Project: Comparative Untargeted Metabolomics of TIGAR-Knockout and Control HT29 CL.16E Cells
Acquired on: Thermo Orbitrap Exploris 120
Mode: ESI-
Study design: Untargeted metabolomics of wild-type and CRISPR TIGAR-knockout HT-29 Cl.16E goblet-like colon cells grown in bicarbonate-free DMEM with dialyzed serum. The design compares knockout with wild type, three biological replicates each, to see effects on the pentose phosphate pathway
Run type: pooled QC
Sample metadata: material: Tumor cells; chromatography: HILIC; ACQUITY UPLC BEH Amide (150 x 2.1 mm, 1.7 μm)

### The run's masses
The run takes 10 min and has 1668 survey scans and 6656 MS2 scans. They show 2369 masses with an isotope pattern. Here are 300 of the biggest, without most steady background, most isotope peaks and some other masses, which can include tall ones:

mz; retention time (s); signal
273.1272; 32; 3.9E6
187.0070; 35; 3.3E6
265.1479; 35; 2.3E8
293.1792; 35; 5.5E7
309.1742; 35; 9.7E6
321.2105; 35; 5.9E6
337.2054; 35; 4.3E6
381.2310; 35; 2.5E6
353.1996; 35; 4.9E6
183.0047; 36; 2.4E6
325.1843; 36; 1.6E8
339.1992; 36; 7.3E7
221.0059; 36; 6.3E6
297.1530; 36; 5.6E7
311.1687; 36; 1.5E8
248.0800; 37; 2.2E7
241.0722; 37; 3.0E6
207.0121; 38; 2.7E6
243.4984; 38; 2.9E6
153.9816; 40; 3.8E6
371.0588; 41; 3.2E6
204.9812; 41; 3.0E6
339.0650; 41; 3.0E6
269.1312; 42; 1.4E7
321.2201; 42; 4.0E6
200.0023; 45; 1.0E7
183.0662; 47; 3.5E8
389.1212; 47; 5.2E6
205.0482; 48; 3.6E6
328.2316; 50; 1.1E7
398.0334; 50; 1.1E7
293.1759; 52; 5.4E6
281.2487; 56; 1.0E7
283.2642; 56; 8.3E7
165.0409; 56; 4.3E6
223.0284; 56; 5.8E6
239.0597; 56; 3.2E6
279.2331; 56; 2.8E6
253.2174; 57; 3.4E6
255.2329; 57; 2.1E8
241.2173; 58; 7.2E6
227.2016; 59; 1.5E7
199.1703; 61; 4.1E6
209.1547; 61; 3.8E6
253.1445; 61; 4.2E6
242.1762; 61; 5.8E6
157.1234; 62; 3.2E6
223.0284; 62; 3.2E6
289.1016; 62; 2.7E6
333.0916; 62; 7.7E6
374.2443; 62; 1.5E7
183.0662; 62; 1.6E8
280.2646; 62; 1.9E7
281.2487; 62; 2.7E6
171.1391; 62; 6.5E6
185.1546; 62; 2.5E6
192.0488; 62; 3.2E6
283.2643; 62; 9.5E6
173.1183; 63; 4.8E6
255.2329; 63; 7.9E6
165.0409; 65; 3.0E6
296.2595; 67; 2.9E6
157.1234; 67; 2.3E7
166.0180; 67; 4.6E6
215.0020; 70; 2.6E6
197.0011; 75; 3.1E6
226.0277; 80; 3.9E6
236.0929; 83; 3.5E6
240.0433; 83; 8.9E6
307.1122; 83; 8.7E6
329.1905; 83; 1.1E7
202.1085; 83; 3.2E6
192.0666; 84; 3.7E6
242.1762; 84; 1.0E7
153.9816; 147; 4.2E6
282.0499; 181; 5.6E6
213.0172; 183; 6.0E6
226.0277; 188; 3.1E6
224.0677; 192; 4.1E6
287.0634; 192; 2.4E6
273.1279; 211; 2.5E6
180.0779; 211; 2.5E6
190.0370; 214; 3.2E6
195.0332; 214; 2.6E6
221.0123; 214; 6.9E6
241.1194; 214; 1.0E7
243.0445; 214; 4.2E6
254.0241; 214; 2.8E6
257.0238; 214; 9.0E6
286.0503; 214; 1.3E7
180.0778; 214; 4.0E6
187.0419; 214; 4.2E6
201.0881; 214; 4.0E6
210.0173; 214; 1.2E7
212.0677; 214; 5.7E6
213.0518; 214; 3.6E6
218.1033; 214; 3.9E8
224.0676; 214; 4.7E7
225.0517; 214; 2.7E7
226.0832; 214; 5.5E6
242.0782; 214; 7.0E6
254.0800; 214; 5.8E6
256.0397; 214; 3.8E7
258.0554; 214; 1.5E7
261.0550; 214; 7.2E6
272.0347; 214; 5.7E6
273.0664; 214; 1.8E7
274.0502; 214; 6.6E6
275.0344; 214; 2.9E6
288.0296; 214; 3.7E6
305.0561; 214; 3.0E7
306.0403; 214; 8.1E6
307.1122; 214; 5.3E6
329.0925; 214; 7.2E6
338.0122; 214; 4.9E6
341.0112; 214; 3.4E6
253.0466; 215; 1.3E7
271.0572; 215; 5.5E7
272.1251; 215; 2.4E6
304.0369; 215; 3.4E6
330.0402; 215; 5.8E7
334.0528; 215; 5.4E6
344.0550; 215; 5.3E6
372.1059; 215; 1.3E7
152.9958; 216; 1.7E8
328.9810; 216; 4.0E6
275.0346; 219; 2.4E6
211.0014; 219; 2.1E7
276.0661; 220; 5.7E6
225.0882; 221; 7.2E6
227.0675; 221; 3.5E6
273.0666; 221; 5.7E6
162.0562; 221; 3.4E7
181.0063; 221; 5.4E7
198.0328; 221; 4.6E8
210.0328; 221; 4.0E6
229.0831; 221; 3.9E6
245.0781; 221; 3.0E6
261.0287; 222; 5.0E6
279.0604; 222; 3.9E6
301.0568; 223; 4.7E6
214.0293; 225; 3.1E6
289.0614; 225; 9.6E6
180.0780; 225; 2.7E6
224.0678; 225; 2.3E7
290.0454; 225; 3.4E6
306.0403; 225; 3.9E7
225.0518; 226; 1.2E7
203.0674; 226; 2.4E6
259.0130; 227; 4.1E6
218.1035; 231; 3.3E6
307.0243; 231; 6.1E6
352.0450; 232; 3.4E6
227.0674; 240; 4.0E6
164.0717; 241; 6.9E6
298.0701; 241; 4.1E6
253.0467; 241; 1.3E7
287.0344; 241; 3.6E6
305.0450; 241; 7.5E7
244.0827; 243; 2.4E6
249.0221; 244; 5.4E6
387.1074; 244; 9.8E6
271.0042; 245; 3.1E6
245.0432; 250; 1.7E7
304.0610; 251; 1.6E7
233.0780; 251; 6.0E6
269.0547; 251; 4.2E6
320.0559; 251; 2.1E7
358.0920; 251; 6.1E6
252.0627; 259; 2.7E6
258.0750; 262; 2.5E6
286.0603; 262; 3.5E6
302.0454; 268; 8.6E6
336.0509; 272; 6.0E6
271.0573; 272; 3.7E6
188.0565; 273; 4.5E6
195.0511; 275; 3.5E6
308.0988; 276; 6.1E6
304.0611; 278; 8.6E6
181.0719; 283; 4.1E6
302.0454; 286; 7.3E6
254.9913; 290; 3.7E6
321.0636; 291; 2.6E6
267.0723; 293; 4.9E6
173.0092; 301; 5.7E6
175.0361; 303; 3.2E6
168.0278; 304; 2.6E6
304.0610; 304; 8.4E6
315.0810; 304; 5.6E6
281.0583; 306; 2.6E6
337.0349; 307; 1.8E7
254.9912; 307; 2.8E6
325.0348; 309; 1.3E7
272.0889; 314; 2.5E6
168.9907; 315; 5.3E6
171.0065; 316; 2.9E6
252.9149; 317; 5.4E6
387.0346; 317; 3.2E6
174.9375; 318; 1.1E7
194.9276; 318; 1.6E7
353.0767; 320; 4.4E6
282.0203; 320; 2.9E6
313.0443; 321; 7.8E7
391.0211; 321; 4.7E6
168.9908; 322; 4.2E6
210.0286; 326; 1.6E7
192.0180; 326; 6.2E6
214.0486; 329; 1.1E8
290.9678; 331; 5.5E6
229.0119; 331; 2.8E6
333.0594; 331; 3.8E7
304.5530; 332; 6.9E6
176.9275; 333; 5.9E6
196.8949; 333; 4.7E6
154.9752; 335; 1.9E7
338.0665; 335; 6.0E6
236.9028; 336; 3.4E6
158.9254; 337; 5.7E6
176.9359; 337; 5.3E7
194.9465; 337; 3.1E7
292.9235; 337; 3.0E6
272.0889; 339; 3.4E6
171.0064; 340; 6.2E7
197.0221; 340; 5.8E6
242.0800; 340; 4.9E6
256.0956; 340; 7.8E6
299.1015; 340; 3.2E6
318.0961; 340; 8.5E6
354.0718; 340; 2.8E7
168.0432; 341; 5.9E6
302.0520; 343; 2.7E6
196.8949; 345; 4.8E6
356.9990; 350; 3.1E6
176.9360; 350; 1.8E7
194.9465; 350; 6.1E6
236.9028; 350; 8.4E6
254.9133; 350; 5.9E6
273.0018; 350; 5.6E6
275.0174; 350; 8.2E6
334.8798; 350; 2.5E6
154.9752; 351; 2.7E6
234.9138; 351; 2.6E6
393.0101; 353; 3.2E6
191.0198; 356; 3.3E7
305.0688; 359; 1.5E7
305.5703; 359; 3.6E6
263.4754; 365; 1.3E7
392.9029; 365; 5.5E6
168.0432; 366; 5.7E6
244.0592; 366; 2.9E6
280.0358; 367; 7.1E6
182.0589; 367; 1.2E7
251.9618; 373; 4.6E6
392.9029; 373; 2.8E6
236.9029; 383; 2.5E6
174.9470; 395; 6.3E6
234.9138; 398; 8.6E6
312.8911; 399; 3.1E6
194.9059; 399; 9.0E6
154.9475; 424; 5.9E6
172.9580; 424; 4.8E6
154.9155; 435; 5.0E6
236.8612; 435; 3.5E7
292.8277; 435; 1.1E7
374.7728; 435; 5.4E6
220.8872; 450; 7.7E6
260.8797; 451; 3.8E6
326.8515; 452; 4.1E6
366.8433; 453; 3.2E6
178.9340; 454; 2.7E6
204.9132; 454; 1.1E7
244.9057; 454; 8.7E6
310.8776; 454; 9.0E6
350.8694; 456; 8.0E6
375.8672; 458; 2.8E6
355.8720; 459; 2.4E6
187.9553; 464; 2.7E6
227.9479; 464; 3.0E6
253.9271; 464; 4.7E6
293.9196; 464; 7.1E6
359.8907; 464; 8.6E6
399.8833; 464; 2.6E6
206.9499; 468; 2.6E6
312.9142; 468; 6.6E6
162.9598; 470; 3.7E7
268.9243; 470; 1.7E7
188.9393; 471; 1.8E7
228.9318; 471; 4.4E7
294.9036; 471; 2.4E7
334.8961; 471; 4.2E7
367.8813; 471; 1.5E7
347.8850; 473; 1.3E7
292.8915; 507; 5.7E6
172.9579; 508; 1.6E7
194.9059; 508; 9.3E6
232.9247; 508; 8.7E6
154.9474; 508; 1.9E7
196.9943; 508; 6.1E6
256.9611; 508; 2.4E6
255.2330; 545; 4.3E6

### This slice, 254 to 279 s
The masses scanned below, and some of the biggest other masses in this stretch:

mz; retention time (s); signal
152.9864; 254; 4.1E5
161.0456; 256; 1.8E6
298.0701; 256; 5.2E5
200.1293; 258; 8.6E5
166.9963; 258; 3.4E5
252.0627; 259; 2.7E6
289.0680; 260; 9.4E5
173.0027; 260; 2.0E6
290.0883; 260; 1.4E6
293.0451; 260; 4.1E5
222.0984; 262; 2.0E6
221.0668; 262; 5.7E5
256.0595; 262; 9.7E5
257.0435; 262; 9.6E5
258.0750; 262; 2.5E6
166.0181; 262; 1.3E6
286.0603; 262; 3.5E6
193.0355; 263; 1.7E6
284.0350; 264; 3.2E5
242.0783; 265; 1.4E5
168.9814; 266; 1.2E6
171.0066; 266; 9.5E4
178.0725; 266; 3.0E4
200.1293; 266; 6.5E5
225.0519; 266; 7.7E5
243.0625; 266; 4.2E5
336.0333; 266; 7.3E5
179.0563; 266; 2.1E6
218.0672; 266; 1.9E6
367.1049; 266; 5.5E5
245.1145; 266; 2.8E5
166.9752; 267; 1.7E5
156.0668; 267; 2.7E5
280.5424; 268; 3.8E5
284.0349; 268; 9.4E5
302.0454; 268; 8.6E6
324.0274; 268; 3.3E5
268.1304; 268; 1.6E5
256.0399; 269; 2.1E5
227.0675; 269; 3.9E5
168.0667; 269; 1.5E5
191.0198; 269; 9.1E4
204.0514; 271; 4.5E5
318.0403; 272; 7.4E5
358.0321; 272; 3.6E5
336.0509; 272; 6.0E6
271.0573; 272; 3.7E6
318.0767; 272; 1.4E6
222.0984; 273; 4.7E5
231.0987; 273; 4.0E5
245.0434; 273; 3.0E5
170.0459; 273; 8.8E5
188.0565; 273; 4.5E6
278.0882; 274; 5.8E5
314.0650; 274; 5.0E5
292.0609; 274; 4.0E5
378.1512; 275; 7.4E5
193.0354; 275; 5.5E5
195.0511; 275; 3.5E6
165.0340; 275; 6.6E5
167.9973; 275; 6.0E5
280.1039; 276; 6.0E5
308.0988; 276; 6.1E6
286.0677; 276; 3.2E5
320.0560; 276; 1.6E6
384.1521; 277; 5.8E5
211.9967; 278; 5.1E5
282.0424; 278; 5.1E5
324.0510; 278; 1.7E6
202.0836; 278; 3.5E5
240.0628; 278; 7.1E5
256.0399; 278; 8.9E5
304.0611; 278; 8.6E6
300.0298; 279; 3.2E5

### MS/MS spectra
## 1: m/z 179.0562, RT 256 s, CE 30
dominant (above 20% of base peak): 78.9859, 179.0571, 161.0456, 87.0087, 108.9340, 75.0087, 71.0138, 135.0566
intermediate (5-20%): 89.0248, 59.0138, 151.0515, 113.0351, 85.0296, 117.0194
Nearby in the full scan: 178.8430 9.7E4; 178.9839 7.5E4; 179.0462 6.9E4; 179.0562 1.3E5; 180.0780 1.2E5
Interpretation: Ion formula C6H11O6-; adduct and structure open. The spectrum may be mixed.

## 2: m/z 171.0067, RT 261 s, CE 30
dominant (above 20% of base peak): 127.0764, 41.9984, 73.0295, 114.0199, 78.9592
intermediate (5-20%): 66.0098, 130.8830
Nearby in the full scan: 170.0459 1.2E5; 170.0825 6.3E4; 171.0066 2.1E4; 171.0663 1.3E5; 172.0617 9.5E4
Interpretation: Neutral losses: H3PO4 to 73.0295. By mass alone: 73.0295 C3H5O2-. The spectrum may be mixed.

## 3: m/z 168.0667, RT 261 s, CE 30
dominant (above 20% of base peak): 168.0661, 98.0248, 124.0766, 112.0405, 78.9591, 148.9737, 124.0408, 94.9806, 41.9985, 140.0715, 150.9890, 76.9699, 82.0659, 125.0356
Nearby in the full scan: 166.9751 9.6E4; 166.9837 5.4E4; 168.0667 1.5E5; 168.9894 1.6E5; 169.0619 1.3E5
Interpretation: Ion formula probably C8H10NO3-.
Fragment ions: 168.0661: C8H10NO3- (precursor) | 140.0715: C7H10NO2- (CO lost) | 124.0766: C7H10NO- (CO2 lost) | 124.0408: C6H6NO2- (C2H4O lost) | 112.0405: C5H6NO2- (C3H4O lost) | 98.0248: C4H4NO2- (C4H6O lost) | 82.0659: C5H8N- (C3H2O3 lost) | 41.9985: CNO-

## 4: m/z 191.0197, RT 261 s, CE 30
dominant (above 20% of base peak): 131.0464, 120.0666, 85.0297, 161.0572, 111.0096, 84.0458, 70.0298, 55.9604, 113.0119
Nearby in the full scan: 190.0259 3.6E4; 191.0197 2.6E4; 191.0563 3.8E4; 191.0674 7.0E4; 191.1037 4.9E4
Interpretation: Ion formula probably C6H7O7-. Much of the strong signal is not assigned to this ion. The spectrum may be mixed.

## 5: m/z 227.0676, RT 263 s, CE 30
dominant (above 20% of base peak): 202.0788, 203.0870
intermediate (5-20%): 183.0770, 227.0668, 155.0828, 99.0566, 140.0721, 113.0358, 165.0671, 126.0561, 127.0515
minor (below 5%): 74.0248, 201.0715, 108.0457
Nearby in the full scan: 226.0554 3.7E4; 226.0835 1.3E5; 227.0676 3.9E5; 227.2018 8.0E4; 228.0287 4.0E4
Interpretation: Ion formula probably C9H11N2O5-. This spectrum alone may not be enough to confirm it. Much of the strong signal is not assigned to this ion.

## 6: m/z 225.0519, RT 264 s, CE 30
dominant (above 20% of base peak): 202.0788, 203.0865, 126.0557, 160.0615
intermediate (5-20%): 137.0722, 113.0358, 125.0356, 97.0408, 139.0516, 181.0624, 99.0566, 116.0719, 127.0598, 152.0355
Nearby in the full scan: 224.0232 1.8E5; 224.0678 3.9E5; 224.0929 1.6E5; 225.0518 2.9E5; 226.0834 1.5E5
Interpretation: Ion formula probably C9H9N2O5-. Much of the strong signal is not assigned to this ion.

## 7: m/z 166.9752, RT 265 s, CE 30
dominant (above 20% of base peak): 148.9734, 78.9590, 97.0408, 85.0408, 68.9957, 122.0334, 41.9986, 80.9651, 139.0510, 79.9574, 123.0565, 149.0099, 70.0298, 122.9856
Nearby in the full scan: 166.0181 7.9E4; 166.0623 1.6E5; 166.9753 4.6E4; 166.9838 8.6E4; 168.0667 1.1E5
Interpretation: Unassigned. The spectrum may be mixed.

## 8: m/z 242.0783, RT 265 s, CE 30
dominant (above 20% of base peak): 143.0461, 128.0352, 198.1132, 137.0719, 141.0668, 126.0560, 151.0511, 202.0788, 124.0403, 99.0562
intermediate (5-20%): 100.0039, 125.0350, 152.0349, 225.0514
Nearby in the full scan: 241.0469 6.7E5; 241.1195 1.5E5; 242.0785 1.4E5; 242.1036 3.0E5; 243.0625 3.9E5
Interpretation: Ion formula probably C9H12N3O5-. The spectrum may be mixed.
Fragment ions: 225.0514: C9H9N2O5- (NH3 lost) | 152.0349: C7H6NO3- (C2H6N2O2 lost) | 151.0511: C7H7N2O2- (C2H5NO3 lost) | 143.0461: C5H7N2O3- (C4H5NO2 lost) | 141.0668: C6H9N2O2- | 137.0719: C7H9N2O- | 128.0352: C5H6NO3- | 126.0560: C6H8NO2- | 125.0350: C5H5N2O2- | 124.0403: C6H6NO2- | 100.0039: C3H2NO3- | 99.0562: C4H7N2O-

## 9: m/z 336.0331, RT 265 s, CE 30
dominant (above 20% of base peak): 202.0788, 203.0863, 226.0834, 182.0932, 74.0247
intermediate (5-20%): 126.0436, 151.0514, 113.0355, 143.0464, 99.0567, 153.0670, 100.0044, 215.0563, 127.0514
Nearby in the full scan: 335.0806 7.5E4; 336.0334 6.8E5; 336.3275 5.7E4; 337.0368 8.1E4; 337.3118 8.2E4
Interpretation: By mass alone: 127.0514 C5H7N2O2-, 113.0355 C4H5N2O2-, 100.0044 C3H2NO3-, 99.0567 C4H7N2O-, 74.0247 C2H4NO2-. Possible markers: 74.0247 (glycinate).

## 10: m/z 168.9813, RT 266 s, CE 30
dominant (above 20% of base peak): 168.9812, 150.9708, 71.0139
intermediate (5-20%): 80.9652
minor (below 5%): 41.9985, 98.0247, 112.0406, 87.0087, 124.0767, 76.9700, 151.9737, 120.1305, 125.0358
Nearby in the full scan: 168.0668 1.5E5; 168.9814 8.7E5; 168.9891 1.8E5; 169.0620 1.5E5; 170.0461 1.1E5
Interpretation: Likely 3-sulfolactic acid, O=C(O)C(O)CS(=O)(=O)O (C3H6O6S, [M-H]-).
Candidates for C3H6O6S [M-H]-, with the chance of each: 0.76 3-sulfolactic acid, O=C(O)C(O)CS(=O)(=O)O | 0.24 something else
Fragment ions: 168.9812: C3H5O6S- (precursor) | 150.9708: C3H3O5S- (H2O lost) | 80.9652: HO3S- (C3H4O3 lost) | 71.0139: C3H3O2- (H2O4S lost)

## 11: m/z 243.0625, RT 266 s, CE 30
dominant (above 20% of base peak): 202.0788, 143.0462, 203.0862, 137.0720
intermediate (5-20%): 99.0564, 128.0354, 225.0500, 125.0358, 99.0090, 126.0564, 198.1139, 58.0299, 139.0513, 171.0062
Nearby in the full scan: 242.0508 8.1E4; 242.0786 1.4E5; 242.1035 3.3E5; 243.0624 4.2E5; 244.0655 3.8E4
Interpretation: Ion formula C9H11N2O6-; adduct and structure open. Likely class: Carboxylic acids and derivatives.
Fragment ions: 143.0462: C5H7N2O3- | 139.0513: C6H7N2O2- | 137.0720: C7H9N2O- | 128.0354: C5H6NO3- | 126.0564: C6H8NO2- | 125.0358: C5H5N2O2- | 99.0564: C4H7N2O- | 99.0090: C4H3O3- | 58.0299: C2H4NO-

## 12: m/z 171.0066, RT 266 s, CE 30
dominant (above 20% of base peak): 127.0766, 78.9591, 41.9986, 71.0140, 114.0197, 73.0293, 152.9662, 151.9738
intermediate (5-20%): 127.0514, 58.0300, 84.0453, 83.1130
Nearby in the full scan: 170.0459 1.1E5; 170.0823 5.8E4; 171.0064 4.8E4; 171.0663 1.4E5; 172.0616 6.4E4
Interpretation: Likely formula C3H9O6P ([M-H]-, ion C3H8O6P-). The spectrum may be mixed.

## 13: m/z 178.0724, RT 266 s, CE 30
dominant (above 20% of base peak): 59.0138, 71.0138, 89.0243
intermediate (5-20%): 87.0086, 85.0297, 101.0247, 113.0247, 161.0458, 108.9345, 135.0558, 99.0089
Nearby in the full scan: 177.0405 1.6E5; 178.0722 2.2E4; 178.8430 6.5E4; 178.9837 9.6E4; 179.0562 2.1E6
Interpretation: Likely formula C6H13NO5 ([M-H]-, ion C6H12NO5-). Likely class: Organooxygen compounds.
Candidates for C6H13NO5 [M-H]-, with the chance of each: 0.18 2-amino-6-(hydroxymethyl)oxane-3,4,5-triol, NC1OC(CO)C(O)C(O)C1O | 0.12 2-amino-2,5-bis(hydroxymethyl)oxolane-3,4-diol, NC1(CO)OC(CO)C(O)C1O | 0.10 Glucosamine, NC1C(O)OC(CO)C(O)C1O | 0.05 3-amino-3-deoxy-glucopyranose, NC1C(O)C(O)OC(CO)C1O | 0.55 something else
Fragment ions: 161.0458: C6H9O5- (NH3 lost) | 113.0247: C5H5O3- | 101.0247: C4H5O3- (C2H7NO2 lost) | 99.0089: C4H3O3- | 89.0243: C3H5O3- (C3H7NO2 lost) | 87.0086: C3H3O3- (C3H9NO2 lost) | 85.0297: C4H5O2- (C2H7NO3 lost) | 71.0138: C3H3O2- | 59.0138: C2H3O2-

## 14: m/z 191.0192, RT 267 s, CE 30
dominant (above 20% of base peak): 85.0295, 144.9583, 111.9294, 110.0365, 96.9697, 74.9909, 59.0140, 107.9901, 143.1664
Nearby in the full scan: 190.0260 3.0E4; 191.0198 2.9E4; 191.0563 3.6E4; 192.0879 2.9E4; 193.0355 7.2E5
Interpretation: Ion formula C6H7O7-; adduct and structure open. A better scan would help confirm this. Much of the strong signal is not assigned to this ion. The spectrum may be mixed.

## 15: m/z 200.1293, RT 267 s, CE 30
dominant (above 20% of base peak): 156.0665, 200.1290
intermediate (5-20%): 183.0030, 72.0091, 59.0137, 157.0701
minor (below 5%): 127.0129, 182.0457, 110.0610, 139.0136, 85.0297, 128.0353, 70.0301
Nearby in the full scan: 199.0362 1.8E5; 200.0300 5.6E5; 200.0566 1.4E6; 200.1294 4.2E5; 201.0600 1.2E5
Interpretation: Ion formula C10H18NO3-; adduct and structure open.
Fragment ions: 200.1290: C10H18NO3- (precursor) | 156.0665: C7H10NO3- (C3H8 lost) | 72.0091: C2H2NO2- | 59.0137: C2H3O2-

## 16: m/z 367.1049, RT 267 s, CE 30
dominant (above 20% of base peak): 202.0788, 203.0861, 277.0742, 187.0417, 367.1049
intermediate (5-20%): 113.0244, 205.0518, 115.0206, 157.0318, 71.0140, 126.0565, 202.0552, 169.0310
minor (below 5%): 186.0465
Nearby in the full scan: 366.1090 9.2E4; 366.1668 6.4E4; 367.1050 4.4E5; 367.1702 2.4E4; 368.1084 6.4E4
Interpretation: Neutral losses: C6H10O5 to 205.0518, C6H12O6 to 187.0417. By mass alone: 126.0565 C6H8NO2-, 113.0244 C5H5O3-, 71.0140 C3H3O2-. Possible markers: 113.0244 (hexuronic acid or hexose fragment).

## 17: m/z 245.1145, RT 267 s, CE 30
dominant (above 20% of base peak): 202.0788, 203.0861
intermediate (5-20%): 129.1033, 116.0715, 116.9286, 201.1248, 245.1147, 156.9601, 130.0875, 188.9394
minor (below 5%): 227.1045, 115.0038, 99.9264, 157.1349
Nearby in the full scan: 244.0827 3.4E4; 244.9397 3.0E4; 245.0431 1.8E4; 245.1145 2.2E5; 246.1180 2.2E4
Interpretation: Ion formula probably C10H17N2O5-. This spectrum alone may not be enough to confirm it. Much of the strong signal is not assigned to this ion.

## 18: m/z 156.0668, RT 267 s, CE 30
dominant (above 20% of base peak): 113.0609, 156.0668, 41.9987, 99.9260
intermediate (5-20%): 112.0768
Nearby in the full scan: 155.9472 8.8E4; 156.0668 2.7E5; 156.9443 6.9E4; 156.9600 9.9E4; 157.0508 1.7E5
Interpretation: Ion formula C7H10NO3-; adduct and structure open.
Fragment ions: 156.0668: C7H10NO3- (precursor) | 113.0609: C6H9O2- (HNCO lost) | 112.0768: C6H10NO- (CO2 lost) | 41.9987: CNO-

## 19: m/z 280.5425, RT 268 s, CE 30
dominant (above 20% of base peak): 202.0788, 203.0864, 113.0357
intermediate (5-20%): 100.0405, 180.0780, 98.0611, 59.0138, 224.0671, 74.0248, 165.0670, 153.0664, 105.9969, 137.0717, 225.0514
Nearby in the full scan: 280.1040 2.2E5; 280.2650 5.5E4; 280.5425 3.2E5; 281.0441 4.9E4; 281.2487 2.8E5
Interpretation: By mass alone: 74.0248 C2H4NO2-, 59.0138 C2H3O2-. The spectrum may be mixed.

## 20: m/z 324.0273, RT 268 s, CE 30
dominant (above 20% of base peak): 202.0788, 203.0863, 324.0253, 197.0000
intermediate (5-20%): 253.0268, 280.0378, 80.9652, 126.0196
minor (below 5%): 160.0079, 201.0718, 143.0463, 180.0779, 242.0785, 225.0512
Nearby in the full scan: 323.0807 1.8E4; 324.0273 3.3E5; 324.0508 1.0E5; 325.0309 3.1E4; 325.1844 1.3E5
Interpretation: Ion formula C10H11N3NaO6S-; adduct and structure open. Another ion of the same compound would help confirm this. Much of the strong signal is not assigned to this ion.

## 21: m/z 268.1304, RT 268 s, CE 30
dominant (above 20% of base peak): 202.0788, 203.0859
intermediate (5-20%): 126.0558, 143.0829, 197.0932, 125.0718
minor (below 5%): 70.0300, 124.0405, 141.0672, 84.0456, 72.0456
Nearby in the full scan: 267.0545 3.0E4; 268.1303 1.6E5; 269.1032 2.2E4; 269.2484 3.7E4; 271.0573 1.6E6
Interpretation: By mass alone: 143.0829 C6H11N2O2-, 126.0558 C6H8NO2-, 125.0718 C6H9N2O-.

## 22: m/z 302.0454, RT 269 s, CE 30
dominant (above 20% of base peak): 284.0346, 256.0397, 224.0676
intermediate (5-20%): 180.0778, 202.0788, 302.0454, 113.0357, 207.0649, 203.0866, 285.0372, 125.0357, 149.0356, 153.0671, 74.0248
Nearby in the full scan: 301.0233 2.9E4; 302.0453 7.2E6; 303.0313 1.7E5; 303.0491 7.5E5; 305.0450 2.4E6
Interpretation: Ion formula C10H12N3O6S-; adduct and structure open. Likely class: Carboxylic acids and derivatives.
Fragment ions: 302.0454: C10H12N3O6S- (precursor) | 284.0346: C10H10N3O5S- (H2O lost) | 256.0397: C9H10N3O4S- (CH2O2 lost) | 224.0676: C9H10N3O4- (CH2O2S lost) | 207.0649: C9H9N3O3-• | 180.0778: C8H10N3O2- | 153.0671: C7H9N2O2- | 149.0356: C7H5N2O2- | 125.0357: C5H5N2O2- | 113.0357: C4H5N2O2- | 74.0248: C2H4NO2-

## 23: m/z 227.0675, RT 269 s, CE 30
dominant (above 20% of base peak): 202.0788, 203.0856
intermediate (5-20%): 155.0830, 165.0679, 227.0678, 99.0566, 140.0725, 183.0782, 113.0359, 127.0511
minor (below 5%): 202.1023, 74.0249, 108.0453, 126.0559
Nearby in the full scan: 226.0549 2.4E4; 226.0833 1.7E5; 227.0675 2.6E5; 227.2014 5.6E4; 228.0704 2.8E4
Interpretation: Ion formula probably C9H11N2O5-. This spectrum alone may not be enough to confirm it. Much of the strong signal is not assigned to this ion.

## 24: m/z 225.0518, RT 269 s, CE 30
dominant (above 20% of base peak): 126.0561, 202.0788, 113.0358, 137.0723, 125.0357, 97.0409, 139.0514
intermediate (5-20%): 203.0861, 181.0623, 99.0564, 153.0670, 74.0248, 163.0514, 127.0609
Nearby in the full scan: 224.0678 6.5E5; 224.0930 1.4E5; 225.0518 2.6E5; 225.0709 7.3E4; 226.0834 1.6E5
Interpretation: Ion formula probably C9H9N2O5-.
Fragment ions: 181.0623: C8H9N2O3- (CO2 lost) | 163.0514: C8H7N2O2- (CH2O3 lost) | 153.0670: C7H9N2O2- (C2O3 lost) | 139.0514: C6H7N2O2- (C3H2O3 lost) | 137.0723: C7H9N2O- (C2O4 lost) | 126.0561: C6H8NO2- (C3HNO3 lost) | 125.0357: C5H5N2O2- | 113.0358: C4H5N2O2- | 97.0409: C4H5N2O- | 74.0248: C2H4NO2-

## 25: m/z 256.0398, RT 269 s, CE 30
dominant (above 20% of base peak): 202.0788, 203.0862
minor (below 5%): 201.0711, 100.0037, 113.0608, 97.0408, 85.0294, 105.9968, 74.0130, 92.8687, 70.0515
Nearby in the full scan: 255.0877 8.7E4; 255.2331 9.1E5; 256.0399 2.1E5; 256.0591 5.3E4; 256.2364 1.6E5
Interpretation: Ion formula C9H10N3O4S-; adduct and structure open. Another ion of the same compound would help confirm this. The spectrum may be mixed.

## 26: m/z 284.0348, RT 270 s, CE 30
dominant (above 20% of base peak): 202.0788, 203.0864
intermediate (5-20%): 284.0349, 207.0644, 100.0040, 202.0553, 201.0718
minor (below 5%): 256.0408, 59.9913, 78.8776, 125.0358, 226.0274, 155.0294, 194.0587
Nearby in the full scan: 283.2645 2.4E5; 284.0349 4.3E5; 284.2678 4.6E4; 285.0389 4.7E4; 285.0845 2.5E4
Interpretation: Appears at about the same time as scan 22, and the two masses fit one molecule, C10H13N3O6S, as [M-H]- there and [M-H-H2O]- here. That would make the ion C10H10N3O5S-.

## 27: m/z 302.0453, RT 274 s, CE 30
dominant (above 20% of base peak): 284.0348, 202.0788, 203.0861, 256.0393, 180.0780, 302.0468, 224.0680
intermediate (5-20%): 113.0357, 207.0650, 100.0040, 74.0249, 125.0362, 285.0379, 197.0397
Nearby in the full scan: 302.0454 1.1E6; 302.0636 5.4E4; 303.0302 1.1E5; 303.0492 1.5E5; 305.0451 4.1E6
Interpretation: Ion formula C10H12N3O6S-; adduct and structure open. Likely class: Carboxylic acids and derivatives.
Fragment ions: 302.0468: C10H12N3O6S- (precursor) | 284.0348: C10H10N3O5S- (H2O lost) | 256.0393: C9H10N3O4S- (CH2O2 lost) | 224.0680: C9H10N3O4- (CH2O2S lost) | 207.0650: C9H9N3O3-• | 197.0397: C8H9N2O2S- | 180.0780: C8H10N3O2- | 125.0362: C5H5N2O2- | 113.0357: C4H5N2O2- | 100.0040: C3H2NO3- | 74.0249: C2H4NO2-

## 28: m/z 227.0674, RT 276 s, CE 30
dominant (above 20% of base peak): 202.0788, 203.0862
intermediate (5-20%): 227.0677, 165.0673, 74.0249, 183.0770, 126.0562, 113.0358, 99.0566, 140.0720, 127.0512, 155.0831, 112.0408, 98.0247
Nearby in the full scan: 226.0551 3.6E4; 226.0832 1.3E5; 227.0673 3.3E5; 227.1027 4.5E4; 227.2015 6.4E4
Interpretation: Ion formula probably C9H11N2O5-. This spectrum alone may not be enough to confirm it. Much of the strong signal is not assigned to this ion.

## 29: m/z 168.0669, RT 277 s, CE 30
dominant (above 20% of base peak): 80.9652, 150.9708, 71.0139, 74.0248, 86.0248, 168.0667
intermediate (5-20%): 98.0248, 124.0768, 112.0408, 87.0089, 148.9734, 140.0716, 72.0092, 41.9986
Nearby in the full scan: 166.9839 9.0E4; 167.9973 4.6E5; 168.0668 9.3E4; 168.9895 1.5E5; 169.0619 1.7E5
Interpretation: Ion formula probably C8H10NO3-. The spectrum may be mixed.

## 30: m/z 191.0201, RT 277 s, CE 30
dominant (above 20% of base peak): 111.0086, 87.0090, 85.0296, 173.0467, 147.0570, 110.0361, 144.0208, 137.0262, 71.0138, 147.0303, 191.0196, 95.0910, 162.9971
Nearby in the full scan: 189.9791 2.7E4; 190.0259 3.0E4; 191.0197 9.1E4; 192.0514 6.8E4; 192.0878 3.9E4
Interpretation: [M-H]- of C6H8O7; a weak lead is Citric acid, O=C(O)CC(O)(CC(=O)O)C(=O)O or something close to it.
Candidates for C6H8O7 [M-H]-, with the chance of each: 0.43 Citric acid, O=C(O)CC(O)(CC(=O)O)C(=O)O | 0.05 2-(dioxiran-3-ylmethyl)-2-hydroxybutanedioic acid, O=C(O)CC(O)(CC1OO1)C(=O)O | 0.52 something else
Fragment ions: 191.0196: C6H7O7- (precursor) | 147.0303: C5H7O5- (CO2 lost) | 111.0086: C5H3O3- (CH4O4 lost) | 87.0090: C3H3O3- | 85.0296: C4H5O2- | 71.0138: C3H3O2-

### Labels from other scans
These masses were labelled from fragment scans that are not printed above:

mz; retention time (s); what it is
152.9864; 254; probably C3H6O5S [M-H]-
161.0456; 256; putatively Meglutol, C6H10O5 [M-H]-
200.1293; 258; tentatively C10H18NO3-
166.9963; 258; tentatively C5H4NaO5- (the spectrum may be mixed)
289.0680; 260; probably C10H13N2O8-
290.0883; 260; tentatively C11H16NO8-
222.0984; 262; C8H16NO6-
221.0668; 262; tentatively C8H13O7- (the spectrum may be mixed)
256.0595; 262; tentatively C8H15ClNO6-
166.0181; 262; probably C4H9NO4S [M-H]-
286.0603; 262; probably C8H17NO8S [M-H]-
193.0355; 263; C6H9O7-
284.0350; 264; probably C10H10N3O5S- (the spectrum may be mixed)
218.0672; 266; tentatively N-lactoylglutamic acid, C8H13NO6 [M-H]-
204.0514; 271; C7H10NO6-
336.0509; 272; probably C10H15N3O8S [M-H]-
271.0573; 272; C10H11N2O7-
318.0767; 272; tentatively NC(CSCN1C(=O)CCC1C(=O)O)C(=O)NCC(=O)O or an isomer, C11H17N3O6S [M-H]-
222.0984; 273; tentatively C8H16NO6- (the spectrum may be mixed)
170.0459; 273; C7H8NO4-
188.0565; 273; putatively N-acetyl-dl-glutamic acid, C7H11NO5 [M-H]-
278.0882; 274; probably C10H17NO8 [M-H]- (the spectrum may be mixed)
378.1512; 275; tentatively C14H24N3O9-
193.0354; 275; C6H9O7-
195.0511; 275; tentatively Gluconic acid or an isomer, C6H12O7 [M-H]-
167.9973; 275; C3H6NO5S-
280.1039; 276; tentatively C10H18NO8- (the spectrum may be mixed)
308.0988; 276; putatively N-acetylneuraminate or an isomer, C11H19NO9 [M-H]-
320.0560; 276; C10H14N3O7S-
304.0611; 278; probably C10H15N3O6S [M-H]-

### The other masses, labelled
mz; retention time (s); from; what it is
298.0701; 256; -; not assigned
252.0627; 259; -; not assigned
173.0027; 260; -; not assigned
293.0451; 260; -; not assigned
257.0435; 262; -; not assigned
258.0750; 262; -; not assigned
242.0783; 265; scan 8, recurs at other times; tentatively C9H12N3O5- (the spectrum may be mixed) (perhaps background, or a peak's tail)
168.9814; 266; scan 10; likely 3-sulfolactic acid, C3H6O6S [M-H]-
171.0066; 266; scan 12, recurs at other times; probably C3H9O6P [M-H]- (the spectrum may be mixed) (perhaps background, or a peak's tail)
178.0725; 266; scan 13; probably C6H13NO5 [M-H]-
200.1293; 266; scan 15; C10H18NO3-
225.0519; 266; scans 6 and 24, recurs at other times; tentatively C9H9N2O5- (the spectrum may be mixed) (perhaps background, or a peak's tail)
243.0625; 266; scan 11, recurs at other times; C9H11N2O6- (perhaps background, or a peak's tail)
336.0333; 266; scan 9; not assigned
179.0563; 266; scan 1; probably C6H11O6- (the spectrum may be mixed)
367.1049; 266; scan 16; not assigned
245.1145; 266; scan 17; tentatively C10H17N2O5- (the spectrum may be mixed)
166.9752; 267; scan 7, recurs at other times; not assigned (perhaps background, or a peak's tail)
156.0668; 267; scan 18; C7H10NO3-
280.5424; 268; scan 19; not assigned
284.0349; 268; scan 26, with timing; probably [M-H-H2O]- of the molecule that gives 302.0454 (C10H13N3O6S)
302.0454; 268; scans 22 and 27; C10H12N3O6S-, which with 324.0274 and 284.0349 fits [M-H]- of C10H13N3O6S
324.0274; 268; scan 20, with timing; probably [M+Na-2H]- of the molecule that gives 302.0454 (C10H13N3O6S)
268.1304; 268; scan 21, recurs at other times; not assigned (perhaps background, or a peak's tail)
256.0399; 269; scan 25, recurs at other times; probably C9H10N3O4S- (the spectrum may be mixed) (perhaps background, or a peak's tail)
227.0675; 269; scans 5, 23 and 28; tentatively C9H11N2O5- (the spectrum may be mixed)
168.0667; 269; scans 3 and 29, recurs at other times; tentatively C8H10NO3- (perhaps background, or a peak's tail)
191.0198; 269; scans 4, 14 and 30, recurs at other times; tentatively Citric acid or an isomer, C6H8O7 [M-H]- (perhaps background, or a peak's tail)
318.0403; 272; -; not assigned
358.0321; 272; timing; probably [M+Na-2H]- of the molecule that gives 336.0509 (C10H15N3O8S)
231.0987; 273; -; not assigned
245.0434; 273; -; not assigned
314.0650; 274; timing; probably [M+Cl]- of the molecule that gives 278.0882 (C10H17NO8)
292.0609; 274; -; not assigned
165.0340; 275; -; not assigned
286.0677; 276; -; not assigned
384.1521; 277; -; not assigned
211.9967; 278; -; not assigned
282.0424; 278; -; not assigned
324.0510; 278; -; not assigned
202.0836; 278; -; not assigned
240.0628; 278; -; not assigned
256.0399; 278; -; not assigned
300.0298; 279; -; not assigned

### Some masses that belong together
- At 268 s, 3 masses probably come from one molecule, C10H13N3O6S: 302.0454 [M-H]-, 324.0274 [M+Na-2H]- and 284.0349 [M-H-H2O]-.
- At 272 s, 2 masses probably come from one molecule, C10H15N3O8S: 336.0509 [M-H]- and 358.0321 [M+Na-2H]-.
- At 274 s, 2 masses probably come from one molecule, C10H17NO8: 278.0882 [M-H]- and 314.0650 [M+Cl]-.